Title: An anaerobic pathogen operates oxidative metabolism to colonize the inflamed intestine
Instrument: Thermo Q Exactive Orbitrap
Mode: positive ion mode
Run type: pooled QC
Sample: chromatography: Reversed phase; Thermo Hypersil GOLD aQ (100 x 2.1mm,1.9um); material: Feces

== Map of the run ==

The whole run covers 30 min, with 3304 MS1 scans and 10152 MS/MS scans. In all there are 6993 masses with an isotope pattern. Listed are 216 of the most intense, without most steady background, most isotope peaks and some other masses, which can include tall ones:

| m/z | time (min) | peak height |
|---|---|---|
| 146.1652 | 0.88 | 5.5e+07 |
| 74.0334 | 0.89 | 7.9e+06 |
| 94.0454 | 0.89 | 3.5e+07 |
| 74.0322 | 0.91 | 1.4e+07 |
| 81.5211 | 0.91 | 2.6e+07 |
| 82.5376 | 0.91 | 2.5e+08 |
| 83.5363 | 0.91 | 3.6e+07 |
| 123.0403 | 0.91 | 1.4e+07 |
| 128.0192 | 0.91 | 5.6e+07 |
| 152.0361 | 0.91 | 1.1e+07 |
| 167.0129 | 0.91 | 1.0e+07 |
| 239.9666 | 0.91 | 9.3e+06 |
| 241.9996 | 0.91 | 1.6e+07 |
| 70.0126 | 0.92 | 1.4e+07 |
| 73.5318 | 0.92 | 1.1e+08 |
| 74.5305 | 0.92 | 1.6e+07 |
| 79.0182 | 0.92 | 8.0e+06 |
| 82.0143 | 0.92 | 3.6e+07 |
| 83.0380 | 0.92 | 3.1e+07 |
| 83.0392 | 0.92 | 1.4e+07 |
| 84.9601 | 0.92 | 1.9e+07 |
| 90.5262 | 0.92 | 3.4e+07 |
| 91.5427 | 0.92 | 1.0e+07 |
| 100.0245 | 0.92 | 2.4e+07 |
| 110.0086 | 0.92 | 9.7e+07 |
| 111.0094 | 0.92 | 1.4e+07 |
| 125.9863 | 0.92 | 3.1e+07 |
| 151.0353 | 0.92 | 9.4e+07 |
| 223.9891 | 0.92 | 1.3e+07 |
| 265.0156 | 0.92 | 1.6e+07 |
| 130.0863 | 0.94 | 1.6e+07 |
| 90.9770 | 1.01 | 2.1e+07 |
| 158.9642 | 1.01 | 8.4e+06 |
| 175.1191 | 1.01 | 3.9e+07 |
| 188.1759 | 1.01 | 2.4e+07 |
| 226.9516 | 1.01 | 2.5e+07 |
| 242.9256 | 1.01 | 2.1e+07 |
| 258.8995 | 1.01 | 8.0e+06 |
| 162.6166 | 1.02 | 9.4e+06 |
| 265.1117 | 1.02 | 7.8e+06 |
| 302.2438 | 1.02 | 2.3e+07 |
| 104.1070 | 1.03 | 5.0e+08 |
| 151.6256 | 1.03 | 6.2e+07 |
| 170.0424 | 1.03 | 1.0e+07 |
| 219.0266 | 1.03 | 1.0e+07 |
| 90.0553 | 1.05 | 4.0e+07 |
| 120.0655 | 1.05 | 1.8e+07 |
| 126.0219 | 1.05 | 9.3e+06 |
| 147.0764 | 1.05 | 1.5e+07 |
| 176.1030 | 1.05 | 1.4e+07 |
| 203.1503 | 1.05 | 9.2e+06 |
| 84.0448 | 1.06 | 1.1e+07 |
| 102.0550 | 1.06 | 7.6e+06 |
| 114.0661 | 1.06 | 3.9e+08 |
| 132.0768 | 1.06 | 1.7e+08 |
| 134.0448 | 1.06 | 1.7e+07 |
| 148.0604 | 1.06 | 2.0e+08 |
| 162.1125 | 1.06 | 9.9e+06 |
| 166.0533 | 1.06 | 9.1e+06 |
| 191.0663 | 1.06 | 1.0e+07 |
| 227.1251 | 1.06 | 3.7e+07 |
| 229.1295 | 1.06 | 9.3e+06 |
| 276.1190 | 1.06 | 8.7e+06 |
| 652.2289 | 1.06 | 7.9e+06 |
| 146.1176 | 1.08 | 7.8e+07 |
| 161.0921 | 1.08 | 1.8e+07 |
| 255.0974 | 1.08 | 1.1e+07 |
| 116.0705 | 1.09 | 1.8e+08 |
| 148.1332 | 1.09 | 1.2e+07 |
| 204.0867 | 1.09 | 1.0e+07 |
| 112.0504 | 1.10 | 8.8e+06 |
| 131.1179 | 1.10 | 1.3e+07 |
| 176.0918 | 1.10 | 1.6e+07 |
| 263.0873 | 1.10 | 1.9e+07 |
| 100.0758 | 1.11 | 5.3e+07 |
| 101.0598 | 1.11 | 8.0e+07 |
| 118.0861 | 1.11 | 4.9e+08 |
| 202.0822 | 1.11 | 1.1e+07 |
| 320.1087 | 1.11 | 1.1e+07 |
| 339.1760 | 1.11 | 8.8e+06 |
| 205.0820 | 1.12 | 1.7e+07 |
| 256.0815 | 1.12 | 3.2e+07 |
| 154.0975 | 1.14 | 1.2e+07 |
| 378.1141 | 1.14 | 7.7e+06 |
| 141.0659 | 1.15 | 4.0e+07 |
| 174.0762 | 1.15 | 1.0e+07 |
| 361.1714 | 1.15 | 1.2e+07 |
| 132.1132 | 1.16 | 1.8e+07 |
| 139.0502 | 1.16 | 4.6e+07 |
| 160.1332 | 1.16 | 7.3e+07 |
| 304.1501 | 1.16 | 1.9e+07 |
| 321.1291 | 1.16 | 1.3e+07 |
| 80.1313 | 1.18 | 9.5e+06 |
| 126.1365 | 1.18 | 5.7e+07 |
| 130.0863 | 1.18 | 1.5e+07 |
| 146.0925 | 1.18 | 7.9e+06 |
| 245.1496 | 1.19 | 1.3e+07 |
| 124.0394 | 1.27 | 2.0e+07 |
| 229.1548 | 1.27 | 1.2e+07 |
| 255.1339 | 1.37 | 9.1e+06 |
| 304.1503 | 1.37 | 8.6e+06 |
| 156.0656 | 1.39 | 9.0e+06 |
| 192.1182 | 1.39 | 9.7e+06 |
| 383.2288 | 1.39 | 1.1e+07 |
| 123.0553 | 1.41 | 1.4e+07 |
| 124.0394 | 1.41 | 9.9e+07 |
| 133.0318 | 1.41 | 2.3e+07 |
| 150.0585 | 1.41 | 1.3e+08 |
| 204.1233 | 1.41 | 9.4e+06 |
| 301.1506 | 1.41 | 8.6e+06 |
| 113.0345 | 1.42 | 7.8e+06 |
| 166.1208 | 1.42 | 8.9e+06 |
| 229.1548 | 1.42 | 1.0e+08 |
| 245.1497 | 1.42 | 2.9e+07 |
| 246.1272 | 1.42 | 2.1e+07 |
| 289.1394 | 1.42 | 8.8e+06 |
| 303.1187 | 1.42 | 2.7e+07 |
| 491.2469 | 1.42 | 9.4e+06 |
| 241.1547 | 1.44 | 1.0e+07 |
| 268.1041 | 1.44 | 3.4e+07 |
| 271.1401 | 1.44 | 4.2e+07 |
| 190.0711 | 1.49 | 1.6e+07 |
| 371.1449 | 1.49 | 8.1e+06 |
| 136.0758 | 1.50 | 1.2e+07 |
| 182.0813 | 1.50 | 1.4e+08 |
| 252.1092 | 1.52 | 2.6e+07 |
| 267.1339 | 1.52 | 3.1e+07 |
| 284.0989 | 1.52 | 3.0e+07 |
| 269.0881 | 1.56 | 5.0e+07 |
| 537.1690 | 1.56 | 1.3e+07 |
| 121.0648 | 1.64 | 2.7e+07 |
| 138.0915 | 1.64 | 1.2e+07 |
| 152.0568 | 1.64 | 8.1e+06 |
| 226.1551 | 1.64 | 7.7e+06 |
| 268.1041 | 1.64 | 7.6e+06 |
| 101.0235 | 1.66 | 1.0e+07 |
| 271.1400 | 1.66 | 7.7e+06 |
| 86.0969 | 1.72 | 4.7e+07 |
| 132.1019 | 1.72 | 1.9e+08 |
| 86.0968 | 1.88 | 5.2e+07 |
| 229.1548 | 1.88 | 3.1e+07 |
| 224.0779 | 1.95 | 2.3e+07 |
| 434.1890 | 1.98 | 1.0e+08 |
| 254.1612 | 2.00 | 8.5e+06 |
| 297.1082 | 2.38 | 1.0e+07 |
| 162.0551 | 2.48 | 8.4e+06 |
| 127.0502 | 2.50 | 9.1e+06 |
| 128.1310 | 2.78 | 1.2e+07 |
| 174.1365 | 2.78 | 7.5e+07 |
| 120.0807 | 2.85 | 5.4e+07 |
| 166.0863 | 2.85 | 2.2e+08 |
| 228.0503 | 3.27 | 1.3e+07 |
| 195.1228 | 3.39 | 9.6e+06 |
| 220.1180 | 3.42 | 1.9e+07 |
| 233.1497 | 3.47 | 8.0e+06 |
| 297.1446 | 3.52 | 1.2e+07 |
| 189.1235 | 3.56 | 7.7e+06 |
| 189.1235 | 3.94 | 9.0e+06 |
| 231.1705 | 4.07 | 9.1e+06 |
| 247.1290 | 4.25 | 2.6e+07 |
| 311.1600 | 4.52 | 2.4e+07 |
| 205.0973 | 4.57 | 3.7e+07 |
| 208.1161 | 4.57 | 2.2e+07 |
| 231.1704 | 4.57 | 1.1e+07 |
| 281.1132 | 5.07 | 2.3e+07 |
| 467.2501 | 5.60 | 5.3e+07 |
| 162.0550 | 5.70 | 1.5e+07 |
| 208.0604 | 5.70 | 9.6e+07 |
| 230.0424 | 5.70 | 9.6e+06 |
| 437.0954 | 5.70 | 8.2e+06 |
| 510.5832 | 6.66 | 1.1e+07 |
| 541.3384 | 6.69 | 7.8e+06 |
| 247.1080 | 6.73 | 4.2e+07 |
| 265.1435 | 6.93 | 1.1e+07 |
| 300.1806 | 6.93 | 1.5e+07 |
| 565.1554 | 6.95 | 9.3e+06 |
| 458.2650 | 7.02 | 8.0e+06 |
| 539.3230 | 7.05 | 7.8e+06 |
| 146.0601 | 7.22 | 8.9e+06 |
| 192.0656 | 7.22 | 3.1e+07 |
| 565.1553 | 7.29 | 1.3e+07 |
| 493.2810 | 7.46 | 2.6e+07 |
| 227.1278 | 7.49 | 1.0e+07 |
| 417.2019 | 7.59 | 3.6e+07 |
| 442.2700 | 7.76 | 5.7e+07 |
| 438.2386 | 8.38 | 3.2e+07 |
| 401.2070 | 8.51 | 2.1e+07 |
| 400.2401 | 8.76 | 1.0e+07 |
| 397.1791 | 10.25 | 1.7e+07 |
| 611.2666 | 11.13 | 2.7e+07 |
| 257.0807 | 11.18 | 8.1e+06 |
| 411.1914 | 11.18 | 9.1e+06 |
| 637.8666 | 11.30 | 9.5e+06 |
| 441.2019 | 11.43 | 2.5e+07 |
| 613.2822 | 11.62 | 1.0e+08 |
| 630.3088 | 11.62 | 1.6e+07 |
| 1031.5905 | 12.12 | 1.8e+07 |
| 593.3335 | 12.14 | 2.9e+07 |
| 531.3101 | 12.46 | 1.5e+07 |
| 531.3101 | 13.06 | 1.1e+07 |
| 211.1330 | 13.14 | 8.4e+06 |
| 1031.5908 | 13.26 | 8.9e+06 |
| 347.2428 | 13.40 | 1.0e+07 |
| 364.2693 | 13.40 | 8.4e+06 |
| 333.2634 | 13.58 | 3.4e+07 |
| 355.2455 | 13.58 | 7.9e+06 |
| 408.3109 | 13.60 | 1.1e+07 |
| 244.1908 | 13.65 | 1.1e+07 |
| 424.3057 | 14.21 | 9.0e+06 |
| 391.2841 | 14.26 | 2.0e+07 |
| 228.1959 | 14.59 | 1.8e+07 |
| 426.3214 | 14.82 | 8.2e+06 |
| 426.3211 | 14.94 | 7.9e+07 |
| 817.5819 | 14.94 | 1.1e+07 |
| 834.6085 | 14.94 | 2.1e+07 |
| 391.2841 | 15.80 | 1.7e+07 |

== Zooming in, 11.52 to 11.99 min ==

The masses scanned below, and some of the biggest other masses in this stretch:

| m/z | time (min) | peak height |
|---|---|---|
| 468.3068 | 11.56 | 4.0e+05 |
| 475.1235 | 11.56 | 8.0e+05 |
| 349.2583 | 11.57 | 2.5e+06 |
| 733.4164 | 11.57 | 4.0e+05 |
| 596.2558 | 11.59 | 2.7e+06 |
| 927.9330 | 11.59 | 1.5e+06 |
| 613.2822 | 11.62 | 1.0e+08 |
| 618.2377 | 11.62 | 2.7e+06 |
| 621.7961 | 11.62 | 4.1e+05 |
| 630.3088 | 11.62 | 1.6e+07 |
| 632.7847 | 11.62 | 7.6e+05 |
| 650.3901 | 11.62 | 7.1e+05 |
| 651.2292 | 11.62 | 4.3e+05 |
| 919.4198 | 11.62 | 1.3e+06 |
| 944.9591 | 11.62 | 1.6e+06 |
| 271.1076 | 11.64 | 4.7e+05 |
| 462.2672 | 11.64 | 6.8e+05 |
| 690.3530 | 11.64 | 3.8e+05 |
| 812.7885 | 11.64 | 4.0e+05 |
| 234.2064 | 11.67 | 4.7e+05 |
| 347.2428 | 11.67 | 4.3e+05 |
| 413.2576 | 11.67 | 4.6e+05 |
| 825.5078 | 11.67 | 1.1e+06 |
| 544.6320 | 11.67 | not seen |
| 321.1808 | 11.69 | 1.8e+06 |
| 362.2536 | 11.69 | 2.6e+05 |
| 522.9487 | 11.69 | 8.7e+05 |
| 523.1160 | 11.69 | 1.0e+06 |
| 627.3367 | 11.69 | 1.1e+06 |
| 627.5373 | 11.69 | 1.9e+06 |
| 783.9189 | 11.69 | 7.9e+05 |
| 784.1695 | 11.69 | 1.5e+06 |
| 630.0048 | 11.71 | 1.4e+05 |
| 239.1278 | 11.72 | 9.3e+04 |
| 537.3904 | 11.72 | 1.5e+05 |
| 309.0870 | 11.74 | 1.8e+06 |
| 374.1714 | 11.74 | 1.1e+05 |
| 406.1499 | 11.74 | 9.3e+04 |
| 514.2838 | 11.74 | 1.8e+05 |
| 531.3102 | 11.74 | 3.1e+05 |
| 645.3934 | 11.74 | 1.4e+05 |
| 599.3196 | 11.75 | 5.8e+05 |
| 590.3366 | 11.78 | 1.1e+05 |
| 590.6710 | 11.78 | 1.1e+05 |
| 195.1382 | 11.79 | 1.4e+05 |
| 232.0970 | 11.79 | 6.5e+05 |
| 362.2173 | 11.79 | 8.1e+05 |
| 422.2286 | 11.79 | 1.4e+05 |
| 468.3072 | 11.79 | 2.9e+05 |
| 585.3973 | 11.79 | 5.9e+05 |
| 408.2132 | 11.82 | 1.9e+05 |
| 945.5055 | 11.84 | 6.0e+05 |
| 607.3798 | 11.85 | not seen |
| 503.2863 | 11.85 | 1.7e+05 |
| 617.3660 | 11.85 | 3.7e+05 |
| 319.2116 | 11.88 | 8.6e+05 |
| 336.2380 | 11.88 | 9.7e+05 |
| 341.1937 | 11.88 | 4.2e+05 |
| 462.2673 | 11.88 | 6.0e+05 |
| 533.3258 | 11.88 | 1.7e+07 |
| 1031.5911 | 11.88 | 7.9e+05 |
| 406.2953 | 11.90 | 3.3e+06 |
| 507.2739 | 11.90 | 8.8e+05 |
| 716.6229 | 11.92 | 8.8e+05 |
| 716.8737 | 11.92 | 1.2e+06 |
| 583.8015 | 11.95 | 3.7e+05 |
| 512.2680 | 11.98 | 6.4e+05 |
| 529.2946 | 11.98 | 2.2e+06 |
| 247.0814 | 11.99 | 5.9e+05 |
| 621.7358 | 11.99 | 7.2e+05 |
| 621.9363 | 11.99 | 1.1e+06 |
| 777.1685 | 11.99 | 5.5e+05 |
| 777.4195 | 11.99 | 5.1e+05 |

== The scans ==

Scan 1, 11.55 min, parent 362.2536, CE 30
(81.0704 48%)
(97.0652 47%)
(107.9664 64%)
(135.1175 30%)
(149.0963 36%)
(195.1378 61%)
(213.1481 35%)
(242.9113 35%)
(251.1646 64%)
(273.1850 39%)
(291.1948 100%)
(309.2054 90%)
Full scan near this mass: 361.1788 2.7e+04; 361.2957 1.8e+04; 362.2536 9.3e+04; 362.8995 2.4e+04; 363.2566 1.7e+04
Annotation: Likely formula C18H32O6 ([M+NH4]+, ion C18H36NO6+). Confidence 0.97.
Peak assignments: 81.0704: C6H9+; 97.0652: C6H9O+; 135.1175: C10H15+; 149.0963: C10H13O+; 195.1378: C12H19O2+; 213.1481: C12H21O3+ (loss of C6H15NO3); 251.1646: C15H23O3+; 273.1850: C18H25O2+; 291.1948: C18H27O3+; 309.2054: C18H29O4+ (loss of 2 H2O + NH3)

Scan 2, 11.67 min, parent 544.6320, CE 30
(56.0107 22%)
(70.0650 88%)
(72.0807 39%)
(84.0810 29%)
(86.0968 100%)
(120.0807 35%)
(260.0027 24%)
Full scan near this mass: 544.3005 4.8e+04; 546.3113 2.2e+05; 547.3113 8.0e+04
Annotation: Small ions: 120.0807 C8H10N+, 86.0968 C5H12N+, 84.0810 C5H10N+, 72.0807 C4H10N+, 70.0650 C4H8N+. Possible markers: 120.0807 (phenylalanine immonium), 86.0968 (leucine or isoleucine immonium), 84.0810 (lysine or pipecolate immonium).

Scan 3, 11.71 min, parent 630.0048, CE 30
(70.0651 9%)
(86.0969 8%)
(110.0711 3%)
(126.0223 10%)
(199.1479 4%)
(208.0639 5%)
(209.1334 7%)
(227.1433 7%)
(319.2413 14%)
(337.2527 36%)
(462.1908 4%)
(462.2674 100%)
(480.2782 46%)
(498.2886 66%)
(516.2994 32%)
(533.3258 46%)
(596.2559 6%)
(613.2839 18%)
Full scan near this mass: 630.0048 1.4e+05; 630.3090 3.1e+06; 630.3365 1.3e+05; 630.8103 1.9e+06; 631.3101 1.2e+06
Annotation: Small ions: 86.0969 C5H12N+, 70.0651 C4H8N+. The spectrum may be mixed.

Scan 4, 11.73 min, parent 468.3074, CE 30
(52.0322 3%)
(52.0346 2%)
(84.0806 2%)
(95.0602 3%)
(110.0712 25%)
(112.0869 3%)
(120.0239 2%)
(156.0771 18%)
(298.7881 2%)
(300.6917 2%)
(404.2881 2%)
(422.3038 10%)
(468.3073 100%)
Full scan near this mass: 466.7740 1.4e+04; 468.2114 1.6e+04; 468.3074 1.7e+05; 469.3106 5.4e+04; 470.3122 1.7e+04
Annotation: Likely formula C24H41N3O6 ([M+H]+, ion C24H42N3O6+). Confidence 0.92. Class: Carboxylic acids and derivatives.
Peak assignments: 84.0806: C5H10N+; 95.0602: C5H7N2+; 110.0712: C5H8N3+; 112.0869: C5H10N3+; 156.0771: C6H10N3O2+; 468.3073: C24H42N3O6+ precursor

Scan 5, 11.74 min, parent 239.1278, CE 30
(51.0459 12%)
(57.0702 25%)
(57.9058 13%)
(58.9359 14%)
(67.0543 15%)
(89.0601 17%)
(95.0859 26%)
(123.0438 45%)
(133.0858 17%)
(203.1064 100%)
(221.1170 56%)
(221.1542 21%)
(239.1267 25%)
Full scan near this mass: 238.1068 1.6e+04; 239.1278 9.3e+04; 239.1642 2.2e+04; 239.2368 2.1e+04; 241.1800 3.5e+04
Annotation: Likely formula C13H18O4 ([M+H]+, ion C13H19O4+). Confidence 0.90.
Peak assignments: 57.0702: C4H9+ (loss of C9H10O4); 67.0543: C5H7+ (loss of C8H12O4); 89.0601: C4H9O2+ (loss of C9H10O2); 95.0859: C7H11+ (loss of C6H8O4); 123.0438: C7H7O2+ (loss of C6H12O2); 133.0858: C6H13O3+ (loss of C7H6O); 203.1064: C13H15O2+ (loss of 2 H2O); 221.1170: C13H17O3+ (loss of H2O); 239.1267: C13H19O4+ precursor

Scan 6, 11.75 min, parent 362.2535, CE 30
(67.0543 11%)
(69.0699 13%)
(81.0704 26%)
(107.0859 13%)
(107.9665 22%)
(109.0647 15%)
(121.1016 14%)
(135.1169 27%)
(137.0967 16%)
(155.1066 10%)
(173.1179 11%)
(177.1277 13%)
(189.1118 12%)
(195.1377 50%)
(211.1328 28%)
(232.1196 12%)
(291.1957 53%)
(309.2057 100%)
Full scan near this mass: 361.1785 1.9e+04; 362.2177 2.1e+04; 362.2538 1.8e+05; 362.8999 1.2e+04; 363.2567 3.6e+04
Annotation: Likely formula C18H32O6 ([M+NH4]+, ion C18H36NO6+). Confidence 0.93.
Peak assignments: 67.0543: C5H7+; 69.0699: C5H9+; 81.0704: C6H9+; 107.0859: C8H11+; 109.0647: C7H9O+; 121.1016: C9H13+; 135.1169: C10H15+; 137.0967: C9H13O+; 155.1066: C9H15O2+; 173.1179: C9H17O3+ (loss of C9H19NO3); 177.1277: C12H17O+; 189.1118: C9H17O4+ (loss of C9H19NO2); 195.1377: C12H19O2+; 291.1957: C18H27O3+; 309.2057: C18H29O4+ (loss of 2 H2O + NH3)

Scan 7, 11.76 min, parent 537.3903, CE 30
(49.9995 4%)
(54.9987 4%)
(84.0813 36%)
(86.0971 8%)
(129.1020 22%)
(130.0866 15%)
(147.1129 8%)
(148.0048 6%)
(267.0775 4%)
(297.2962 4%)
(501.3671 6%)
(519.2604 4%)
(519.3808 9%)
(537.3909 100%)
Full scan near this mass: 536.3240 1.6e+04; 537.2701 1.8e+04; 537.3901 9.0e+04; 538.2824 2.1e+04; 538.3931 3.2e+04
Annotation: Likely formula C30H52N2O6 ([M+H]+, ion C30H53N2O6+). Confidence 0.94. Class: Steroids and steroid derivatives.
Peak assignments: 84.0813: C5H10N+; 86.0971: C5H12N+; 129.1020: C6H13N2O+; 130.0866: C6H12NO2+; 147.1129: C6H15N2O2+; 519.3808: C30H51N2O5+ (loss of H2O); 537.3909: C30H53N2O6+ precursor
Possible structures for C30H52N2O6 [M+H]+ (probability): Lys-bMCA, CC(CCC(=O)NC(CCCCN)C(=O)O)C1CCC2C3C(O)C(O)C4CC(O)CCC4(C)C3CCC12C (in silico): 0.07; Lys-CA, CC(CCC(=O)NC(CCCCN)C(=O)O)C1CCC2C3C(O)CC4CC(O)CCC4(C)C3CC(O)C12C: 0.05; not listed: 0.88

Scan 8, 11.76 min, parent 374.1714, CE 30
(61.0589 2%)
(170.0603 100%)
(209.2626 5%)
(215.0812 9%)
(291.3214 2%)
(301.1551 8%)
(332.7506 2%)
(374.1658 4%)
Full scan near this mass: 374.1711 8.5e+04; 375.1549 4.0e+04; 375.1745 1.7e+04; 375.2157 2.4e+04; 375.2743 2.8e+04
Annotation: Likely formula C19H23N3O5 ([M+H]+, ion C19H24N3O5+). Confidence 0.71.
Peak assignments: 170.0603: C11H8NO+; 215.0812: C12H11N2O2+ (loss of C7H13NO3); 301.1551: C17H21N2O3+ (loss of C2H3NO2)

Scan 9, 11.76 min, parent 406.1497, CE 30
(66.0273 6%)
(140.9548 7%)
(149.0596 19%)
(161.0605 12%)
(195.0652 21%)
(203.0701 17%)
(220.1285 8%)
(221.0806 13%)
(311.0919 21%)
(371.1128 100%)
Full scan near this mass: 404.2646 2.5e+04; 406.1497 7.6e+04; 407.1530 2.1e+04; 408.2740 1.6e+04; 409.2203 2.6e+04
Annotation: Likely formula C20H20O8 ([M+NH4]+, ion C20H24NO8+). Confidence 0.95.
Peak assignments: 149.0596: C9H9O2+; 161.0605: C10H9O2+; 195.0652: C10H11O4+; 203.0701: C12H11O3+; 221.0806: C12H13O4+ (loss of C8H11NO4); 311.0919: C18H15O5+; 371.1128: C20H19O7+ (loss of H2O + NH3)

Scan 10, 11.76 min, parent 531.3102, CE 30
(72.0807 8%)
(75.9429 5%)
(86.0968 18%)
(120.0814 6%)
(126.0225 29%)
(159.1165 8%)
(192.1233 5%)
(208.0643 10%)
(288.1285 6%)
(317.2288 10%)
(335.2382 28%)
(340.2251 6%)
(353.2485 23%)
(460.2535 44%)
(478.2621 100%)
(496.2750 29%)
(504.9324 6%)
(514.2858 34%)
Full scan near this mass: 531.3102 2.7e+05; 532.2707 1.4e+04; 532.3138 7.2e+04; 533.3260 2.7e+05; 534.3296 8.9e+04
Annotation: Likely formula C26H43NO7S ([M+NH4]+, ion C26H47N2O7S+). Confidence 0.91. Class: Steroids and steroid derivatives.
Peak assignments: 72.0807: C4H10N+; 86.0968: C5H12N+; 120.0814: C8H10N+; 126.0225: C2H8NO3S+; 159.1165: C12H15+; 192.1233: C8H18NO4+; 208.0643: C7H14NO4S+; 335.2382: C24H31O+; 353.2485: C24H33O2+; 478.2621: C26H40NO5S+ (loss of 2 H2O + NH3)
Possible structures for C26H43NO7S [M+NH4]+ (probability): CC(CCC(=O)NCCS(=O)(=O)O)C1CCC2C3C(=O)C(O)C4CC(O)CCC4(C)C3CCC12C (in silico): 0.14; 7-oxo-taurodeoxycholate, CC(CCC(=O)NCCS(=O)(=O)O)C1CCC2C3C(=O)CC4CC(O)CCC4(C)C3CC(O)C12C: 0.14; not listed: 0.72

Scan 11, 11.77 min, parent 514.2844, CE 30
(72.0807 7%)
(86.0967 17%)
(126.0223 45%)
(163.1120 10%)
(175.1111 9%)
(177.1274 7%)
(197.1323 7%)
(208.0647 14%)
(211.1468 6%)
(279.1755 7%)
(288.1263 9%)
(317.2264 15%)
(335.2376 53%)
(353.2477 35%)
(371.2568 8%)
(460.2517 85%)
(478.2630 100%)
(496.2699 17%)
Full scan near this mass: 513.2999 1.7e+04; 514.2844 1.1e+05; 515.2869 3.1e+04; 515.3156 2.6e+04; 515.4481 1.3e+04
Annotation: Comes out with scan 10, and the two masses fit one molecule, C26H43NO7S, as [M+NH4]+ there and [M+H]+ here. Tentatively 7-oxo-taurodeoxycholate, CC(CCC(=O)NCCS(=O)(=O)O)C1CCC2C3C(=O)CC4CC(O)CCC4(C)C3CC(O)C12C or a related isomer (C26H43NO7S, [M+H]+). Confidence 0.51. Class: Steroids and steroid derivatives.
Peak assignments: 72.0807: C4H10N+; 86.0967: C5H12N+; 126.0223: C2H8NO3S+; 163.1120: C11H15O+; 175.1111: C12H15O+; 177.1274: C12H17O+; 197.1323: C15H17+; 208.0647: C7H14NO4S+; 279.1755: C20H23O+; 288.1263: C13H22NO4S+; 317.2264: C24H29+; 335.2376: C24H31O+; 353.2477: C24H33O2+; 460.2517: C26H38NO4S+ (loss of 3 H2O); 478.2630: C26H40NO5S+ (loss of 2 H2O)
Possible structures for C26H43NO7S [M+H]+ (probability): 7-oxo-taurodeoxycholate, CC(CCC(=O)NCCS(=O)(=O)O)C1CCC2C3C(=O)CC4CC(O)CCC4(C)C3CC(O)C12C: 0.18; CC(CCC(=O)NCCS(=O)(=O)O)C1CCC2C3C(=O)C(O)C4CC(O)CCC4(C)C3CCC12C (in silico): 0.06; not listed: 0.76

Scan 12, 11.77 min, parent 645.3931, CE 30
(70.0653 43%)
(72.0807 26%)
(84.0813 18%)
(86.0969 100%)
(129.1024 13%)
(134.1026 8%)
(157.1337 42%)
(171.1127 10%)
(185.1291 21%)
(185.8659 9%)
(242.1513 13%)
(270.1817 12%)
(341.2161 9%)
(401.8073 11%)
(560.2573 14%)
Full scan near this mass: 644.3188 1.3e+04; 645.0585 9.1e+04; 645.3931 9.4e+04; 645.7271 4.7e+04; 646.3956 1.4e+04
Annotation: Small ions: 171.1127 C8H15N2O2+, 157.1337 C8H17N2O+, 129.1024 C6H13N2O+, 86.0969 C5H12N+, 84.0813 C5H10N+, 72.0807 C4H10N+, 70.0653 C4H8N+. Possible markers: 86.0969 (leucine or isoleucine immonium), 84.0813 (lysine or pipecolate immonium), 70.0653 (proline immonium). Candidate ion formulas, none certain: C27H57N4O13+, score 0.29. The spectrum may be mixed.

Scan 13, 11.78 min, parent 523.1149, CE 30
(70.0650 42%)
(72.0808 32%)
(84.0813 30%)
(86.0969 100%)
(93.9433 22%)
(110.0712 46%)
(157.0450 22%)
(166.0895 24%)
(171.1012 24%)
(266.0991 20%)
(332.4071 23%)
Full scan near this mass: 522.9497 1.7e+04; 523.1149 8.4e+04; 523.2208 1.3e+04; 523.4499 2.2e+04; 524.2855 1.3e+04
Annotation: Small ions: 171.1012 C9H15O3+, 110.0712 C5H8N3+, 86.0969 C5H12N+, 84.0813 C5H10N+, 72.0808 C4H10N+, 70.0650 C4H8N+. Possible markers: 110.0712 (histidine immonium), 86.0969 (leucine or isoleucine immonium), 84.0813 (lysine or pipecolate immonium).

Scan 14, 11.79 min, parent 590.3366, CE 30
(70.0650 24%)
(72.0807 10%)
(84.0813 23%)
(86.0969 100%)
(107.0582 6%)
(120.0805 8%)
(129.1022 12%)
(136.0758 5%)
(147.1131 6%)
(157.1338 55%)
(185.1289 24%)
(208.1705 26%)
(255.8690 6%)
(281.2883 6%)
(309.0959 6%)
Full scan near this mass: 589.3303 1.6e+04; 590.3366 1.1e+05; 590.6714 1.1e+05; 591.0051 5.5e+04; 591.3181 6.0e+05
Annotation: Small ions: 157.1338 C8H17N2O+, 147.1131 C6H15N2O2+, 136.0758 C8H10NO+, 129.1022 C6H13N2O+, 120.0805 C8H10N+, 86.0969 C5H12N+, 84.0813 C5H10N+, 72.0807 C4H10N+, 70.0650 C4H8N+. Possible markers: 86.0969 (leucine or isoleucine immonium), 84.0813 (lysine or pipecolate immonium), 70.0650 (proline immonium). The spectrum may be mixed.

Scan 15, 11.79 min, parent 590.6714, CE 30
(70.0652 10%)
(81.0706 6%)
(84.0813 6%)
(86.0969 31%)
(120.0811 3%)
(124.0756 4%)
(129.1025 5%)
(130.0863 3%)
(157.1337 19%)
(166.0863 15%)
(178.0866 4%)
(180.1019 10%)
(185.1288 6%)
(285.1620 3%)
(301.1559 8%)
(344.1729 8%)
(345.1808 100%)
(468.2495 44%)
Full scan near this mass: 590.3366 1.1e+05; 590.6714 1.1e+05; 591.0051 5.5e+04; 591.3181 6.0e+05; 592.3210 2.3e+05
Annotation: Small ions: 157.1337 C8H17N2O+, 86.0969 C5H12N+, 84.0813 C5H10N+, 70.0652 C4H8N+. Possible markers: 86.0969 (leucine or isoleucine immonium). The spectrum may be mixed.

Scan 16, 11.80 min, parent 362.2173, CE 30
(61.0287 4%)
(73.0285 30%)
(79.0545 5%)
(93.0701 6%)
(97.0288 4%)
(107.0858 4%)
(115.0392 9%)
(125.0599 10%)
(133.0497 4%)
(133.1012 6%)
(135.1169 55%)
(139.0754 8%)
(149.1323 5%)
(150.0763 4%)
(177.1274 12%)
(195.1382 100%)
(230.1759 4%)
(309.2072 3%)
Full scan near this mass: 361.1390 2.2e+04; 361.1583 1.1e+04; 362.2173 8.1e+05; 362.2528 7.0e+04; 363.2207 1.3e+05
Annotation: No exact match. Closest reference: 2-[2-[(Z)-pent-2-enyl]-3-[3,4,5-trihydroxy-6-(hydroxymethyl)oxan-2-yl]oxycyclopentyl]acetic acid, CCC=CCC1C(CC(=O)O)CCC1OC1OC(CO)C(O)C(O)C1O ([M+NH4]+ 392.2279), shifted by -30.0106 (-CH2O). That gives C17H28O7 ([M+NH4]+). The link is tentative.
Peak assignments: 61.0287: C2H5O2+; 79.0545: C6H7+; 93.0701: C7H9+; 97.0288: C5H5O2+; 107.0858: C8H11+; 115.0392: C5H7O3+; 125.0599: C7H9O2+; 133.1012: C10H13+; 135.1169: C10H15+; 139.0754: C8H11O2+; 149.1323: C11H17+; 177.1274: C12H17O+; 195.1382: C12H19O2+ (loss of C5H13NO5)

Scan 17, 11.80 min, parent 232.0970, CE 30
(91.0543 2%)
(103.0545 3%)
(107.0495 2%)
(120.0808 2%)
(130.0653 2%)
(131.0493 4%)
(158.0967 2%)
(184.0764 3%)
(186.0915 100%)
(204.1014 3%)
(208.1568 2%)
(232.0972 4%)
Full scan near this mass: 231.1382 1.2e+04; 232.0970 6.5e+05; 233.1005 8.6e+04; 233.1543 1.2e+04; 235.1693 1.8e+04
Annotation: The ion is C13H14NO3+. Confidence 0.99. Class: Carboxylic acids and derivatives.
Peak assignments: 131.0493: C9H7O+ (loss of C4H7NO2); 186.0915: C12H12NO+ (loss of CH2O2); 232.0972: C13H14NO3+ precursor
Possible structures for C13H13NO3 [M+H]+ (probability): 2-(furan-2-ylamino)-3-phenylpropanoic acid, O=C(O)C(Cc1ccccc1)Nc1ccco1: 0.08; O=C(O)C(Cc1ccccc1)N1CC=CC1=O (in silico): 0.04; not listed: 0.88

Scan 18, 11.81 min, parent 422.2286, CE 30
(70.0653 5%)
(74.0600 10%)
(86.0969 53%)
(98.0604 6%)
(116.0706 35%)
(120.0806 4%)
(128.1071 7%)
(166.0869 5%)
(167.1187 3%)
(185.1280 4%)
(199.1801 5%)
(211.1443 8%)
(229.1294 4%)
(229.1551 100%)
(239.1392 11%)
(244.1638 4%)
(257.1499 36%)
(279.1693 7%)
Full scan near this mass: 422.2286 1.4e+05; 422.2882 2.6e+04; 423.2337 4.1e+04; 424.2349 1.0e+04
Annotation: Likely formula C21H31N3O6 ([M+H]+, ion C21H32N3O6+). Confidence 0.94. Class: Carboxylic acids and derivatives.
Peak assignments: 70.0653: C4H8N+; 74.0600: C3H8NO+; 86.0969: C5H12N+; 98.0604: C5H8NO+; 116.0706: C5H10NO2+; 120.0806: C8H10N+; 128.1071: C7H14NO+; 166.0869: C9H12NO2+; 185.1280: C9H17N2O2+; 199.1801: C11H23N2O+; 211.1443: C11H19N2O2+; 229.1551: C11H21N2O3+ (loss of C10H11NO3); 239.1392: C12H19N2O3+ (loss of C9H13NO3); 257.1499: C12H21N2O4+ (loss of C9H11NO2)

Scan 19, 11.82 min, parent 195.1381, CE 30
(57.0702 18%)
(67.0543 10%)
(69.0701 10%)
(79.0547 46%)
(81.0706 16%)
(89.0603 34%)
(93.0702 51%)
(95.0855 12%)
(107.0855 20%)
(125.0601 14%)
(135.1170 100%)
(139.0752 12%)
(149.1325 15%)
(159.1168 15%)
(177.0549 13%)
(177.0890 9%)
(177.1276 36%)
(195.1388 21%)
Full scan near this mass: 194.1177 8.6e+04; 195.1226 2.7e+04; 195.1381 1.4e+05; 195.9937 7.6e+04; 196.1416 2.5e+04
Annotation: Comes out with scan 16, whose fragments include this mass, so it may be a piece formed before the scan. From this scan alone: The ion is C12H19O2+. Confidence 1.00.
Peak assignments: 57.0702: C4H9+ (loss of C8H10O2); 67.0543: C5H7+ (loss of C7H12O2); 69.0701: C5H9+ (loss of C7H10O2); 79.0547: C6H7+ (loss of C6H12O2); 81.0706: C6H9+ (loss of C6H10O2); 93.0702: C7H9+ (loss of C5H10O2); 95.0855: C7H11+ (loss of C5H8O2); 107.0855: C8H11+ (loss of C4H8O2); 125.0601: C7H9O2+ (loss of C5H10); 135.1170: C10H15+ (loss of C2H4O2); 139.0752: C8H11O2+ (loss of C4H8); 149.1325: C11H17+ (loss of CH2O2); 159.1168: C12H15+ (loss of 2 H2O); 177.1276: C12H17O+ (loss of H2O); 195.1388: C12H19O2+ precursor

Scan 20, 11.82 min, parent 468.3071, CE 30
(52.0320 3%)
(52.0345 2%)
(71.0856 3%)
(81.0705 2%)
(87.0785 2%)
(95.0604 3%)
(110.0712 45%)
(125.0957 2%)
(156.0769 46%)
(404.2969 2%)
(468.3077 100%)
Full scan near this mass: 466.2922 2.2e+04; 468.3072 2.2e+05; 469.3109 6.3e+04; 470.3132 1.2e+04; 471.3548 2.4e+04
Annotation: Likely formula C24H41N3O6 ([M+H]+, ion C24H42N3O6+). Confidence 0.96. Class: Carboxylic acids and derivatives.
Peak assignments: 71.0856: C5H11+; 95.0604: C5H7N2+; 110.0712: C5H8N3+; 156.0769: C6H10N3O2+; 468.3077: C24H42N3O6+ precursor

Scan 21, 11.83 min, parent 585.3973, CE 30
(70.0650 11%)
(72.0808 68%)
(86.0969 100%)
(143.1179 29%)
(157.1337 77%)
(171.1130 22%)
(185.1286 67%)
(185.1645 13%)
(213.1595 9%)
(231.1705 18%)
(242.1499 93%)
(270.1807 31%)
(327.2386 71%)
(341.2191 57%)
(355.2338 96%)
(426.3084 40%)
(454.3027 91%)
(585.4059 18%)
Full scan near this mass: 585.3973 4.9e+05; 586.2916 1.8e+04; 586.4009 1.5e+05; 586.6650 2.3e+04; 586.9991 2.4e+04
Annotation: Likely formula C28H52N6O7 ([M+H]+, ion C28H53N6O7+). Confidence 0.99. Class: Carboxylic acids and derivatives.
Peak assignments: 70.0650: C4H8N+; 72.0808: C4H10N+; 86.0969: C5H12N+; 143.1179: C7H15N2O+; 157.1337: C8H17N2O+; 171.1130: C8H15N2O2+; 185.1286: C9H17N2O2+; 185.1645: C10H21N2O+; 213.1595: C11H21N2O2+; 231.1705: C11H23N2O3+; 242.1499: C11H20N3O3+; 270.1807: C13H24N3O3+; 327.2386: C16H31N4O3+; 341.2191: C16H29N4O4+; 355.2338: C17H31N4O4+; 426.3084: C21H40N5O4+ (loss of C7H13NO3); 454.3027: C22H40N5O5+ (loss of C6H13NO2)

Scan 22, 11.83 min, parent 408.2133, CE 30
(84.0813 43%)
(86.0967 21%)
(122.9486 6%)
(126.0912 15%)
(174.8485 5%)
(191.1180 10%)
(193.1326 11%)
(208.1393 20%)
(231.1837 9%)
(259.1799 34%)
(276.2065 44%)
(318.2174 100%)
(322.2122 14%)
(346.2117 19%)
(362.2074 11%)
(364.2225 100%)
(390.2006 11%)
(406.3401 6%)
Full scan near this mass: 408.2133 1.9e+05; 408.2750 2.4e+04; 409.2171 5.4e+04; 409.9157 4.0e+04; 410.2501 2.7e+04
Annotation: Likely formula C20H29N3O6 ([M+H]+, ion C20H30N3O6+). Confidence 0.83.
Peak assignments: 84.0813: C5H10N+; 86.0967: C5H12N+; 126.0912: C7H12NO+; 191.1180: C11H15N2O+; 259.1799: C16H23N2O+ (loss of C4H7NO5); 276.2065: C16H26N3O+ (loss of C4H4O5); 318.2174: C18H28N3O2+ (loss of C2H2O4); 322.2122: C17H28N3O3+ (loss of C3H2O3); 346.2117: C19H28N3O3+ (loss of CH2O3); 362.2074: C19H28N3O4+ (loss of CH2O2); 364.2225: C19H30N3O4+ (loss of CO2)

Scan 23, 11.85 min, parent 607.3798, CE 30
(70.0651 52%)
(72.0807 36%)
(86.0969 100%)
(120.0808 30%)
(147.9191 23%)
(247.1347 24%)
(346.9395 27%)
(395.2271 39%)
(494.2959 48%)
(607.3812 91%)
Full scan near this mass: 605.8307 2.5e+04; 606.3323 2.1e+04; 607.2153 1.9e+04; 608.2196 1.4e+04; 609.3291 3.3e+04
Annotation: Likely formula C28H52N6O7 ([M+Na]+, ion C28H52N6NaO7+). Confidence 0.93. Class: Carboxylic acids and derivatives. Another ion of the same compound would help confirm this.
Peak assignments: 70.0651: C4H8N+; 72.0807: C4H10N+; 86.0969: C5H12N+; 120.0808: C8H10N+; 395.2271: C17H32N4NaO5+; 494.2959: C22H41N5NaO6+ (loss of C6H11NO); 607.3812: C28H52N6NaO7+ precursor

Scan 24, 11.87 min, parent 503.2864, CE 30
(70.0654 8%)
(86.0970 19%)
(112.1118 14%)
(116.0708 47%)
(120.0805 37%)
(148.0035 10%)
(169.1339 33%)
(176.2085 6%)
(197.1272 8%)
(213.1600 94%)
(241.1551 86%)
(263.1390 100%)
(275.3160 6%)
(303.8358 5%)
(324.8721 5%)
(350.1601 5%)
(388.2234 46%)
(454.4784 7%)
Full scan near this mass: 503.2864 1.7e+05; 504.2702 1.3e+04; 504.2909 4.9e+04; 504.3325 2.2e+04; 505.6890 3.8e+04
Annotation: The ion is C26H39N4O6+. Confidence 0.96.
Peak assignments: 70.0654: C4H8N+; 86.0970: C5H12N+; 112.1118: C7H14N+; 116.0708: C5H10NO2+; 120.0805: C8H10N+; 169.1339: C9H17N2O+; 213.1600: C11H21N2O2+; 241.1551: C12H21N2O3+; 263.1390: C14H19N2O3+; 350.1601: C18H24NO6+ (loss of C8H15N3); 388.2234: C21H30N3O4+ (loss of C5H9NO2)

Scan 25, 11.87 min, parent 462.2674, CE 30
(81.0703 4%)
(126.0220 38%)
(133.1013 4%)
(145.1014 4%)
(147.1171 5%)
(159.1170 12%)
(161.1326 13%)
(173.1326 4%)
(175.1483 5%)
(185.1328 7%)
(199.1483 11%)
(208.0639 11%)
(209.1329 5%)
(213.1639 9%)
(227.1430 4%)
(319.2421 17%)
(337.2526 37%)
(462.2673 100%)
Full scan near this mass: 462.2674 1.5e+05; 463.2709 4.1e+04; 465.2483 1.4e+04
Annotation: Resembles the [M+H-2H2O]+ spectrum of taurohyocholic acid (CC(CCC(=O)NCCS(=O)(=O)O)C1CCC2C3C(O)C(O)C4CC(O)CCC4(C)C3CCC12C, m/z 480.2778); the precursor differs by -H2O. That gives C26H40NO4S+. The formula is firmer than the structure.
Peak assignments: 81.0703: C6H9+; 126.0220: C2H8NO3S+; 133.1013: C10H13+; 145.1014: C11H13+; 147.1171: C11H15+; 159.1170: C12H15+; 161.1326: C12H17+; 173.1326: C13H17+; 175.1483: C13H19+; 185.1328: C14H17+; 199.1483: C15H19+; 208.0639: C7H14NO4S+; 209.1329: C16H17+; 213.1639: C16H21+; 227.1430: C16H19O+; 319.2421: C24H31+; 337.2526: C24H33O+ (loss of C2H7NO3S); 462.2673: C26H40NO4S+ precursor

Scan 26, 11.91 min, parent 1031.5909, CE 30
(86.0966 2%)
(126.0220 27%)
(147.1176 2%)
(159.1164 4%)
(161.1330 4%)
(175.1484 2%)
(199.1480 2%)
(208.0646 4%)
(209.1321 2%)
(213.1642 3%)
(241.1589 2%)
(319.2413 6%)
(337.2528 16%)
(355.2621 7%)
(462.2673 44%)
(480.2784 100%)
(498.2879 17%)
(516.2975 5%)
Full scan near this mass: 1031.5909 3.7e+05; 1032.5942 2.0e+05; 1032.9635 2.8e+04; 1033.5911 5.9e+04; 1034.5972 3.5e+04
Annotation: The ion is C52H91N2O14S2+. Confidence 1.00. Class: Steroids and steroid derivatives.
Peak assignments: 126.0220: C2H8NO3S+; 161.1330: C12H17+; 462.2673: C26H40NO4S+; 480.2784: C26H42NO5S+

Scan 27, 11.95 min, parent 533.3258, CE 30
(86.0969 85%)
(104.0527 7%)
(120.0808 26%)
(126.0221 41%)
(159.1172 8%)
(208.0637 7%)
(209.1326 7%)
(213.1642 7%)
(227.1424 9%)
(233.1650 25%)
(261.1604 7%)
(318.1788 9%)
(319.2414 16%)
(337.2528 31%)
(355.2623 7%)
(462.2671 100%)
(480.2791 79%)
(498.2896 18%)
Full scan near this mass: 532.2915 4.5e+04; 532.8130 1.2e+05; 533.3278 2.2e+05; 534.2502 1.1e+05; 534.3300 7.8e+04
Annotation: Tentative: Taurocholic acid (C26H45NO7S, [M+NH4]+), CC(CCC(O)=NCCS(=O)(=O)O)C1CCC2C3C(O)CC4CC(O)CCC4(C)C3CC(O)C12C, or a close isomer. Belongs to Lipids and lipid-like molecules > Steroids and steroid derivatives.
Peak assignments: 126.0221: C2H8NO3S+; 159.1172: C12H15+; 208.0637: C7H14NO4S+; 213.1642: C16H21+; 227.1424: C16H19O+; 462.2671: C26H40NO4S+; 480.2791: C26H42NO5S+ (loss of 2 H2O + NH3); 498.2896: C26H44NO6S+ (loss of H2O + NH3)

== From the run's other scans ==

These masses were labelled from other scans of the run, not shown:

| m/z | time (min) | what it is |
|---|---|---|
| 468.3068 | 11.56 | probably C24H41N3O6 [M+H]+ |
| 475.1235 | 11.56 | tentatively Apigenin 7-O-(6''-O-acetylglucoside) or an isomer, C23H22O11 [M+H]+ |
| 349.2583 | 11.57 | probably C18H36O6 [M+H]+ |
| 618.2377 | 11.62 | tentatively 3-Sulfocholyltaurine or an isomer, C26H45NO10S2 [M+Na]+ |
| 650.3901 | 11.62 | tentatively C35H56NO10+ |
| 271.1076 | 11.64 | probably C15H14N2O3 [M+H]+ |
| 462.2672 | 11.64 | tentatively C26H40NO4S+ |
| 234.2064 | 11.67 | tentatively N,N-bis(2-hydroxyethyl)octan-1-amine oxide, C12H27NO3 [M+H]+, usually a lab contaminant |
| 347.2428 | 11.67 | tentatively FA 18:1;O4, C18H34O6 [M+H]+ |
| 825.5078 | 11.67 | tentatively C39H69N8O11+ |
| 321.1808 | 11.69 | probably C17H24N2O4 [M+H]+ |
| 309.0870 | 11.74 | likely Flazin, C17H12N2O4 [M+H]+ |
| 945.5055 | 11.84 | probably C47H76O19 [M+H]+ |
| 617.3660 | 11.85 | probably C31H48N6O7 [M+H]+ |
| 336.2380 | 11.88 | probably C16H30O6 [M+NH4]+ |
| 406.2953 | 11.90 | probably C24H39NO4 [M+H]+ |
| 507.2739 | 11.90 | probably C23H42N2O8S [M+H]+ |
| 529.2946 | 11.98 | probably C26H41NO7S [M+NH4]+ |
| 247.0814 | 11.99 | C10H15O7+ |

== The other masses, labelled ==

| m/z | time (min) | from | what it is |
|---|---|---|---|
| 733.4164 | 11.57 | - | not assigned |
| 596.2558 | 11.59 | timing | probably [M+H]+ of the molecule that gives 618.2377 (tentatively 3-Sulfocholyltaurine or an isomer) |
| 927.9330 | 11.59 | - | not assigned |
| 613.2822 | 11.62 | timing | probably [M+NH4]+ of the molecule that gives 618.2377 (tentatively 3-Sulfocholyltaurine or an isomer) |
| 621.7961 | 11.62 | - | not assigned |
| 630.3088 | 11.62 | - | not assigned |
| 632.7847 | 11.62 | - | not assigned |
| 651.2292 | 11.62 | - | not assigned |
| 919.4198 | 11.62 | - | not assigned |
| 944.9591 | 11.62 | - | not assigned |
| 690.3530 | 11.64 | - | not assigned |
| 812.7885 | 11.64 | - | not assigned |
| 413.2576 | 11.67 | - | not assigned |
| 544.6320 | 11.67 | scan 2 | not assigned |
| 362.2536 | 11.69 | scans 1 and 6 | probably C18H32O6 [M+NH4]+ |
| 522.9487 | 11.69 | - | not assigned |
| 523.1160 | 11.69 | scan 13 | not assigned |
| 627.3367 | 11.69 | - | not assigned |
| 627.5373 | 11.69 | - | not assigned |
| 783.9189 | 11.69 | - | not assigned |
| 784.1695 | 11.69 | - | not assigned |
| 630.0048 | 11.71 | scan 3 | not assigned |
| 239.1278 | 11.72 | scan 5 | probably C13H18O4 [M+H]+ |
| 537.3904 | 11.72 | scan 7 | probably C30H52N2O6 [M+H]+ |
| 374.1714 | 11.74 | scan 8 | probably C19H23N3O5 [M+H]+ |
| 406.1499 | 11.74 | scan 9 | probably C20H20O8 [M+NH4]+ |
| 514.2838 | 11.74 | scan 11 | tentatively 7-oxo-taurodeoxycholate or an isomer, C26H43NO7S [M+H]+ |
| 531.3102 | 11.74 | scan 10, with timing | probably [M+NH4]+ of the molecule that gives 514.2838 (tentatively 7-oxo-taurodeoxycholate or an isomer) |
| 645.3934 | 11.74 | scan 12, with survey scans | probably an isotope peak of 645.0582 |
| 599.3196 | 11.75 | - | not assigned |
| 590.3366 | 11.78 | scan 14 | not assigned |
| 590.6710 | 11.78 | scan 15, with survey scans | probably an isotope peak of 590.3366 |
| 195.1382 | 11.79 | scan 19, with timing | C12H19O2+, probably an in-source fragment of the molecule that gives 362.2173 (C17H28O7) |
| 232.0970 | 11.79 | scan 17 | C13H14NO3+ |
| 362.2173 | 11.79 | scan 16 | probably C17H28O7 [M+NH4]+ |
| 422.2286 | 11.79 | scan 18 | probably C21H31N3O6 [M+H]+ |
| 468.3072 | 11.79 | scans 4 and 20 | probably C24H41N3O6 [M+H]+ |
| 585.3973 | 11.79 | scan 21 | probably C28H52N6O7 [M+H]+ |
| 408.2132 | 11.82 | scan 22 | probably C20H29N3O6 [M+H]+ |
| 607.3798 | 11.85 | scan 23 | probably C28H52N6O7 [M+Na]+ (not in the survey scan, so doubtful) |
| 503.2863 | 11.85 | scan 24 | C26H39N4O6+ |
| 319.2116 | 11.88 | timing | probably [M+H]+ of the molecule that gives 336.2380 (C16H30O6) |
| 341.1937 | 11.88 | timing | probably [M+Na]+ of the molecule that gives 336.2380 (C16H30O6) |
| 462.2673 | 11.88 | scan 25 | C26H40NO4S+ |
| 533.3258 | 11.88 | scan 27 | tentatively Taurocholic acid or an isomer, C26H45NO7S [M+NH4]+ |
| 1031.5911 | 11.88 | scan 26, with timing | probably [2M+H]+ of the molecule that gives 533.3258 (tentatively Taurocholic acid or an isomer) |
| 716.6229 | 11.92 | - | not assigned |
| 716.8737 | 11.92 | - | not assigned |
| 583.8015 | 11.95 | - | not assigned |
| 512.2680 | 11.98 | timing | probably [M+H]+ of the molecule that gives 529.2946 (C26H41NO7S) |
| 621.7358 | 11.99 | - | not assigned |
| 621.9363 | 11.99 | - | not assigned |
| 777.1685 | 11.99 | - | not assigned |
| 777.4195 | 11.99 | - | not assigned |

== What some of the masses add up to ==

- At 11.62 min, 3 masses probably come from one molecule, tentatively 3-Sulfocholyltaurine or an isomer (C26H45NO10S2): 618.2377 [M+Na]+, 596.2558 [M+H]+ and 613.2822 [M+NH4]+.
- At 11.74 min, 2 masses probably come from one molecule, tentatively 7-oxo-taurodeoxycholate or an isomer (C26H43NO7S): 514.2838 [M+H]+ and 531.3102 [M+NH4]+.
- At 11.79 min, 2 masses probably come from one molecule, C17H28O7: 362.2173 [M+NH4]+ and 195.1382 fragment.
- At 11.88 min, 2 masses probably come from one molecule, tentatively Taurocholic acid or an isomer (C26H45NO7S): 533.3258 [M+NH4]+ and 1031.5911 [2M+H]+.
- At 11.88 min, 3 masses probably come from one molecule, C16H30O6: 336.2380 [M+NH4]+, 319.2116 [M+H]+ and 341.1937 [M+Na]+.
- At 11.98 min, 2 masses probably come from one molecule, C26H41NO7S: 529.2946 [M+NH4]+ and 512.2680 [M+H]+.